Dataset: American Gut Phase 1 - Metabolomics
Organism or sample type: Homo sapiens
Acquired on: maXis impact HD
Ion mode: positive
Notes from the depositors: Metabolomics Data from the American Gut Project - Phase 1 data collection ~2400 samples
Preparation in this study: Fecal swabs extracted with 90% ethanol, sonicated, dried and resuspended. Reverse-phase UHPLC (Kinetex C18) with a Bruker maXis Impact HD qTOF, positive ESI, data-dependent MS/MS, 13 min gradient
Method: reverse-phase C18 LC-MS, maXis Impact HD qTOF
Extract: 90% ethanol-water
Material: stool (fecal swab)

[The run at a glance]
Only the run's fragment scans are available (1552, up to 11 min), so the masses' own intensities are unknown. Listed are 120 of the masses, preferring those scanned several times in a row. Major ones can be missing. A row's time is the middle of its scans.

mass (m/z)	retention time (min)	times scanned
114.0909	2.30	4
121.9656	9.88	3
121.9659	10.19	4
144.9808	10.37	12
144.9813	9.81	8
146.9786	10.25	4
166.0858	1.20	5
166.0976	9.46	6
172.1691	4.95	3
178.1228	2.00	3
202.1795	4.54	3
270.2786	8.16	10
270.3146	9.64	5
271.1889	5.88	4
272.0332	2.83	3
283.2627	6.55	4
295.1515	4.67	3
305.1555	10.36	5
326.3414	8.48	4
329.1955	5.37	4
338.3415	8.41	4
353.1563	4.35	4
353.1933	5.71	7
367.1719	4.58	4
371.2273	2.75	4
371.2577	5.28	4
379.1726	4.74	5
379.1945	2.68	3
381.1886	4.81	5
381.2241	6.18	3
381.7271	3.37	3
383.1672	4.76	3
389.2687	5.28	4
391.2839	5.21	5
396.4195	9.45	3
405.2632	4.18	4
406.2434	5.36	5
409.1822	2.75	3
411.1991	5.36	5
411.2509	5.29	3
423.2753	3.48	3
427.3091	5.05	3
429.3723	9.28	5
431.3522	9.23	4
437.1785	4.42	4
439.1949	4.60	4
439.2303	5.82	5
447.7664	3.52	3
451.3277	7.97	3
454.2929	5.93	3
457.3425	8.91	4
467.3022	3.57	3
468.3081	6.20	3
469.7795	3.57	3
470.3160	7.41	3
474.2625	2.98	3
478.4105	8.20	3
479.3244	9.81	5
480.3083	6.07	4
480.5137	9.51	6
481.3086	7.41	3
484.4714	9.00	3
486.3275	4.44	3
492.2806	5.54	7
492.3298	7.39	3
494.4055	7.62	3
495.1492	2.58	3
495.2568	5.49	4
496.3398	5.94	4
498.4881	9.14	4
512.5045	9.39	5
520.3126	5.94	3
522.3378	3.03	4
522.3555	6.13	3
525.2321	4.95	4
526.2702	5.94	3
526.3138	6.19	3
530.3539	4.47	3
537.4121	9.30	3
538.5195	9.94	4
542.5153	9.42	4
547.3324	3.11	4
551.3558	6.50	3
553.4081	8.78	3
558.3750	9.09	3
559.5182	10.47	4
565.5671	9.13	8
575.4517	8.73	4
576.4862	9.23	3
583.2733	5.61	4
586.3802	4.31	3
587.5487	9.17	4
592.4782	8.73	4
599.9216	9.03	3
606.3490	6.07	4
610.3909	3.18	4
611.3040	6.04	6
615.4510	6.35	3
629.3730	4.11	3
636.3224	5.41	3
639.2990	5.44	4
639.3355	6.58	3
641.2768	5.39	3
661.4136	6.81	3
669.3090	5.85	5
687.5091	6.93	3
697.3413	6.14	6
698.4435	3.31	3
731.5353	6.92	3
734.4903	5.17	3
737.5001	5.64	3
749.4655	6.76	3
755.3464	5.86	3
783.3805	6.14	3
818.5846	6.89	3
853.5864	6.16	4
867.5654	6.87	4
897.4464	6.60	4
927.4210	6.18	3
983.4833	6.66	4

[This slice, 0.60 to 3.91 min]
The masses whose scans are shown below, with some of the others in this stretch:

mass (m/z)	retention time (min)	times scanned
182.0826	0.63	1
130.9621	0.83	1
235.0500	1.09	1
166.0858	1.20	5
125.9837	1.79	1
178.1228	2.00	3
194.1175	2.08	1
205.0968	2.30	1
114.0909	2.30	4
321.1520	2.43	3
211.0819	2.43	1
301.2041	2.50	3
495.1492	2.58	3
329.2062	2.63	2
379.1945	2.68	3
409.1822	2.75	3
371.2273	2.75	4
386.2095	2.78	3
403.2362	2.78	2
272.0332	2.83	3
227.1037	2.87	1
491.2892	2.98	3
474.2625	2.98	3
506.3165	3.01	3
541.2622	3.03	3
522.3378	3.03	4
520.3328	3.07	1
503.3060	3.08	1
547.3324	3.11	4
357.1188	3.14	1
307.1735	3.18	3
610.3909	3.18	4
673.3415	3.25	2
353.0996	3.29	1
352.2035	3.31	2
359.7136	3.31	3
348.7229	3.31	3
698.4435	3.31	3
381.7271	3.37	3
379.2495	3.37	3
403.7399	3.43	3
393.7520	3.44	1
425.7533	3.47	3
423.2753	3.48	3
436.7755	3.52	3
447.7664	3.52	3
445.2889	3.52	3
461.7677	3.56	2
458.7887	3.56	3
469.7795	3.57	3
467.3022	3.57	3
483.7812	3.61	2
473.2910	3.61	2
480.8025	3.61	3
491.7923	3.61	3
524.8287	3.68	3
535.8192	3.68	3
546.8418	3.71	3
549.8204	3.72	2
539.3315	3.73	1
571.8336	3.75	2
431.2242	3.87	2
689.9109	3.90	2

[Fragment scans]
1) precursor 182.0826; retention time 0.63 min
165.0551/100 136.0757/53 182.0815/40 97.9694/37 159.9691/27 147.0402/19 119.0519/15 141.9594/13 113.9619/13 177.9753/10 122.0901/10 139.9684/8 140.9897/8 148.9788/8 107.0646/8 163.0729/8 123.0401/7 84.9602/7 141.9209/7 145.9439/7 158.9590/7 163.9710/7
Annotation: Mass differences fit NH3 to 165.0551, CH2O2 to 136.0757. Low-mass fragments fit 136.0757 C8H10NO+. No confident formula. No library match.

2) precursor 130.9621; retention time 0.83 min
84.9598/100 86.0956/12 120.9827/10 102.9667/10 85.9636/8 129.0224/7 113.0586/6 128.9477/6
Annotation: Reads as inorganic or metal-containing ion.

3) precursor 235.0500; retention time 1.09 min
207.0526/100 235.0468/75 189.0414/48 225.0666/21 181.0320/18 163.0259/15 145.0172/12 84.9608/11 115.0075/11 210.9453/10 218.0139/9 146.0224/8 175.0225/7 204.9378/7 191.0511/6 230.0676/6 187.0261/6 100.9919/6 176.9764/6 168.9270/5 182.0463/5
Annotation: Reads as metal adduct ion.

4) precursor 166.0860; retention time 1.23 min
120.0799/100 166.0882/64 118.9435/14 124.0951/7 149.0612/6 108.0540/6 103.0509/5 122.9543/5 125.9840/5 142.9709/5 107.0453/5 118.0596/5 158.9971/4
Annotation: Mass differences fit CH2O2 to 120.0799. Low-mass fragments fit 120.0799 C8H10N+. Tentative formulas, best first: C9H12NO2+, score 0.61. Top candidate: [M+H]+ of C9H11NO2. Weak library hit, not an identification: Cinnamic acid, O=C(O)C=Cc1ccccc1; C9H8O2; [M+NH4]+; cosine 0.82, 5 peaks.

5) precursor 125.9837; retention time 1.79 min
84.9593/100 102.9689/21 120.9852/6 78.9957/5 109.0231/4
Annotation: Likely calcium adduct ion: CaC3H4NO2+.

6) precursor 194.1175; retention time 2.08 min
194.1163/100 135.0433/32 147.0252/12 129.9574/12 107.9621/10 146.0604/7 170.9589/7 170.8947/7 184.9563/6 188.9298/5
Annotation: Ion C11H16NO2+, likely [M+H]+ of C11H15NO2; structure open.

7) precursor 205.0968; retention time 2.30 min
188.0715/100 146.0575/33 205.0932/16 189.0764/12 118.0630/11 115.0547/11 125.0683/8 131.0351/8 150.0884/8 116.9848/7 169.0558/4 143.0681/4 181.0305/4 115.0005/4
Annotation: Ion formula C11H13N2O2+; adduct and structure open. This scan alone may not settle the call.

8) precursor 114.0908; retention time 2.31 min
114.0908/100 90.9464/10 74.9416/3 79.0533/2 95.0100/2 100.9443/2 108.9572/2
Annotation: Ion formula C6H12NO+; adduct and structure open. This scan alone may not settle the call.

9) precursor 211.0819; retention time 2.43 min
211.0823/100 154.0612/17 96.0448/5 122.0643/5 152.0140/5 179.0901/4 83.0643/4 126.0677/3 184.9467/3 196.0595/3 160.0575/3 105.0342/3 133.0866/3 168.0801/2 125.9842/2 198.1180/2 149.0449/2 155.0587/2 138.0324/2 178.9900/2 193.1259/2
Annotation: Ion C8H11N4O3+, likely [M+H]+ of C8H10N4O3; structure open.

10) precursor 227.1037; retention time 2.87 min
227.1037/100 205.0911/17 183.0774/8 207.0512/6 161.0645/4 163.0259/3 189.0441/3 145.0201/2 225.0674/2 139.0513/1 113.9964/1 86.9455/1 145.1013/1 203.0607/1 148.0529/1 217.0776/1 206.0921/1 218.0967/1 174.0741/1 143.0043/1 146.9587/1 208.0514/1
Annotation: Best ion formula, uncertain: C13H16NaO2+. This ion alone may not settle the call.

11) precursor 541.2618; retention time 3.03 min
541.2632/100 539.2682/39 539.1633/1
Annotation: Best ion formula, uncertain: C22H46KO12+. This ion alone may not settle the call.

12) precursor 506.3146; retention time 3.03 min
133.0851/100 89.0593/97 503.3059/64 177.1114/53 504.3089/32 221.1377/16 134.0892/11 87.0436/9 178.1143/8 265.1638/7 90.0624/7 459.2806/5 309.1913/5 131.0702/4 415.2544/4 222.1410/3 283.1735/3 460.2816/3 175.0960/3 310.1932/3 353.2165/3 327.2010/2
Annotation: Low-mass fragments fit 89.0593 C4H9O2+, 87.0436 C4H7O2+. No confident formula. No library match.

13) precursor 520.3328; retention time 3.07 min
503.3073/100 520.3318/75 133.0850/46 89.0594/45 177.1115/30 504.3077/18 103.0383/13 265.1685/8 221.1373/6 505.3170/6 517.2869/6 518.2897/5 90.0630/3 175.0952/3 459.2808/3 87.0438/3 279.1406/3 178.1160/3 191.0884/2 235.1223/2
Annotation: [M+NH4]+ of C22H46O12, probably undecaethylene glycol, OCCOCCOCCOCCOCCOCCOCCOCCOCCOCCOCCO.
Fragment ions:
520.3318 C22H50NO12+ (precursor)
503.3073 C22H47O12+ (NH3 lost)
221.1373 C10H21O5+
177.1115 C8H17O4+
133.0850 C6H13O3+
103.0383 C4H7O3+
89.0594 C4H9O2+
Candidates for C22H46O12 [M+NH4]+, with the chance of each:
undecaethylene glycol, OCCOCCOCCOCCOCCOCCOCCOCCOCCOCCOCCO (0.85)
not listed (0.15)

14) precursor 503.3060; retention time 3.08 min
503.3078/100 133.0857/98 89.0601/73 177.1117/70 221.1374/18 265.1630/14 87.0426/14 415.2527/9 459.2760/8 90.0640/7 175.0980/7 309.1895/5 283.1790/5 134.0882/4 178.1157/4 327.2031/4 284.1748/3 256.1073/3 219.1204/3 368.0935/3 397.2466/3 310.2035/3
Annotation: Elutes with scan 13, and together they fit one molecule, C22H46O12, as [M+NH4]+ there and [M+H]+ here. Tentative: undecaethylene glycol (C22H46O12, [M+H]+), OCCOCCOCCOCCOCCOCCOCCOCCOCCOCCOCCO, or a close isomer.
Fragment ions:
503.3078 C22H47O12+ (precursor)
265.1630 C12H25O6+
221.1374 C10H21O5+
177.1117 C8H17O4+
133.0857 C6H13O3+
89.0601 C4H9O2+

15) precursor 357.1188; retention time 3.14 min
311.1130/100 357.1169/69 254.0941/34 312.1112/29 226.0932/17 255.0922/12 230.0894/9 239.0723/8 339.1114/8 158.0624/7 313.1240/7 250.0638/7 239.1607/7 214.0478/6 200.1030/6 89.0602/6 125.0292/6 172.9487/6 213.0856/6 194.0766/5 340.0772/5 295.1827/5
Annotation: Mass differences fit CH2O2 to 311.1130. Low-mass fragments fit 89.0602 C4H9O2+. No confident formula. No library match.

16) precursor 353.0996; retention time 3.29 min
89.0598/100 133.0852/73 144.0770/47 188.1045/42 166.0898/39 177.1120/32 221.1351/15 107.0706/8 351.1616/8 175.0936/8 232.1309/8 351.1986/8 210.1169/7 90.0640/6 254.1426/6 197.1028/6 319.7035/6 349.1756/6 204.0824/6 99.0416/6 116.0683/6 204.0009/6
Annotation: Best ion formula, uncertain: C18H18NaO6+.
Fragment ions:
133.0852 C6H13O3+
107.0706 C4H11O3+
99.0416 C3H8NaO2+
89.0598 C4H9O2+

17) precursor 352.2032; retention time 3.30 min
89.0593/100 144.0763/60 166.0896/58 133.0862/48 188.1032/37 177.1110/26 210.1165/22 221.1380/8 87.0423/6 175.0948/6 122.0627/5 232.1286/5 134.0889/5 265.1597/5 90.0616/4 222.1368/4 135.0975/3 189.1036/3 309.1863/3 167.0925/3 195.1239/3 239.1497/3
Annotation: Low-mass fragments fit 133.0862 C6H13O3+, 89.0593 C4H9O2+. No confident formula. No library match.

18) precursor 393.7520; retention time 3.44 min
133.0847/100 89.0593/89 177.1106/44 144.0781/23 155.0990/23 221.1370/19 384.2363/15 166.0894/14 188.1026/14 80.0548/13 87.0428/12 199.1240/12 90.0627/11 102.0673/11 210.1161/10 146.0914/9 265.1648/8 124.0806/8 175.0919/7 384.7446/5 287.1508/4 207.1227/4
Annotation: Low-mass fragments fit 146.0914 C5H12N3O2+, 89.0593 C4H9O2+. No confident formula. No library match.

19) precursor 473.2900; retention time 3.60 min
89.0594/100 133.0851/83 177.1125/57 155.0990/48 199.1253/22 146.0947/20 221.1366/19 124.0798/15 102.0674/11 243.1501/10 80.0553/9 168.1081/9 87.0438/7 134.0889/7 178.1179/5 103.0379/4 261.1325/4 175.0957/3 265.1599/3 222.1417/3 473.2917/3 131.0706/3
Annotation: Low-mass fragments fit 89.0594 C4H9O2+, 87.0438 C4H7O2+. No confident formula. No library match.

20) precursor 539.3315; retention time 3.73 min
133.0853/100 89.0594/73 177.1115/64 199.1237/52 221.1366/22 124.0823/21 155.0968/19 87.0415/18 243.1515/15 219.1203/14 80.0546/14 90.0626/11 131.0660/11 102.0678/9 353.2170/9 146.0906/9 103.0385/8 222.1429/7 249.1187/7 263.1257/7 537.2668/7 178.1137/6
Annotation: Low-mass fragments fit 103.0385 C4H7O3+, 89.0594 C4H9O2+. No confident formula. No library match.

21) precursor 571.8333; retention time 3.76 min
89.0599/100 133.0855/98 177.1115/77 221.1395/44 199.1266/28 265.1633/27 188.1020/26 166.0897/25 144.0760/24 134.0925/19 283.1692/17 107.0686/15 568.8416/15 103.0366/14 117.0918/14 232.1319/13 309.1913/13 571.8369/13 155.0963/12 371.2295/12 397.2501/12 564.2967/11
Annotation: Low-mass fragments fit 144.0760 C5H10N3O2+, 89.0599 C4H9O2+. No confident formula. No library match.

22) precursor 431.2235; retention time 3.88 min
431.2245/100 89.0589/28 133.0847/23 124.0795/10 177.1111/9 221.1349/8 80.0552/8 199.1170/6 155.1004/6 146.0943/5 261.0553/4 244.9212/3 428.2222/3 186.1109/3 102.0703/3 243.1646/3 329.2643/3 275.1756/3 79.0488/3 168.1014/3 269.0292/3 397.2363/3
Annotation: Mass differences fit H2S to 397.2363. Low-mass fragments fit 89.0589 C4H9O2+. No confident formula. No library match.

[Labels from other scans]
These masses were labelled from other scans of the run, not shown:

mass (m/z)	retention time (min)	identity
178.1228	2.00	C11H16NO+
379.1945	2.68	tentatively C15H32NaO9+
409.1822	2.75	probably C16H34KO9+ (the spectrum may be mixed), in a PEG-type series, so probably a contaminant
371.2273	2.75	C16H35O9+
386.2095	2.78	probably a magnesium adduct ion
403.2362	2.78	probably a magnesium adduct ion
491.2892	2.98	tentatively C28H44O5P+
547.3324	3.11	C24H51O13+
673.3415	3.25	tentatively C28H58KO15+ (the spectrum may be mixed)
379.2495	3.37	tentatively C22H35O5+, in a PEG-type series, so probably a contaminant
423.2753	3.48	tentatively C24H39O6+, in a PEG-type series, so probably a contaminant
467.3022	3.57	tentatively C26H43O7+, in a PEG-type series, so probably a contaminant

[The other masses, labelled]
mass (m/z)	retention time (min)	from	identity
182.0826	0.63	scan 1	unlabelled
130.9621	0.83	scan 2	probably an inorganic or metal-containing ion
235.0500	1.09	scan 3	probably a metal adduct ion
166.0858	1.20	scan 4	unlabelled
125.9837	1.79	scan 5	probably a calcium adduct ion
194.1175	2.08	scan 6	probably C11H15NO2 [M+H]+
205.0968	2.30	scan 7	probably C11H13N2O2+
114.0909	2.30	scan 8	probably C6H12NO+
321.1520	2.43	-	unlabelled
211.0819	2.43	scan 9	probably C8H10N4O3 [M+H]+
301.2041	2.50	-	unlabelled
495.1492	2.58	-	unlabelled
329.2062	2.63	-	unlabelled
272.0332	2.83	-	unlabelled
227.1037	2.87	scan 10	tentatively C13H16NaO2+
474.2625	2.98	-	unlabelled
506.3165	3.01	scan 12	unlabelled
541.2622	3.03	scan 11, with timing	probably [M+K]+ of the molecule that gives 520.3328 (likely undecaethylene glycol), usually a lab contaminant
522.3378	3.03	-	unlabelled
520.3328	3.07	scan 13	likely undecaethylene glycol, C22H46O12 [M+NH4]+, usually a lab contaminant
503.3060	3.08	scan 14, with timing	probably [M+H]+ of the molecule that gives 520.3328 (likely undecaethylene glycol), usually a lab contaminant
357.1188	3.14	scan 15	unlabelled
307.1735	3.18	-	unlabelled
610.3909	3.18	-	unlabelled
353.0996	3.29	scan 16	tentatively C18H18NaO6+
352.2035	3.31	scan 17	unlabelled
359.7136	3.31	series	likely an ethoxylated polymer, in a series with steps of C2H4O
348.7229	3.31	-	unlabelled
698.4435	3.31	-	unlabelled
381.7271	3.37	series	likely an ethoxylated polymer, in a series with steps of C2H4O
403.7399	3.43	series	likely an ethoxylated polymer, in a series with steps of C2H4O
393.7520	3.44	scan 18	unlabelled
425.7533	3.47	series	likely an ethoxylated polymer, in a series with steps of C2H4O
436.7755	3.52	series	likely an ethoxylated polymer, in a series with steps of C2H4O
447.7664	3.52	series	likely an ethoxylated polymer, in a series with steps of C2H4O
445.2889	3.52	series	likely an ethoxylated polymer, in a series with steps of C2H4O
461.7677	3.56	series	likely an ethoxylated polymer, in a series with steps of C2H4O
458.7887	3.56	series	likely an ethoxylated polymer, in a series with steps of C2H4O
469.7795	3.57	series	likely an ethoxylated polymer, in a series with steps of C2H4O
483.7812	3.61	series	likely an ethoxylated polymer, in a series with steps of C2H4O
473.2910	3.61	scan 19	unlabelled
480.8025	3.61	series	likely an ethoxylated polymer, in a series with steps of C2H4O
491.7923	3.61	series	likely an ethoxylated polymer, in a series with steps of C2H4O
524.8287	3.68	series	likely an ethoxylated polymer, in a series with steps of C2H4O
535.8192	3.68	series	likely an ethoxylated polymer, in a series with steps of C2H4O
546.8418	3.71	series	likely an ethoxylated polymer, in a series with steps of C2H4O
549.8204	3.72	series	likely an ethoxylated polymer, in a series with steps of C2H4O
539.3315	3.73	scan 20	unlabelled
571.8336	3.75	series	likely an ethoxylated polymer, in a series with steps of C2H4O
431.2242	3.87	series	likely an ethoxylated polymer, in a series with steps of C2H4O
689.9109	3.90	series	likely an ethoxylated polymer, in a series with steps of C2H4O

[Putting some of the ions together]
- At 3.07 min, 3 masses probably come from one molecule, likely undecaethylene glycol (C22H46O12), usually a lab contaminant: 520.3328 [M+NH4]+, 503.3060 [M+H]+ and 541.2622 [M+K]+.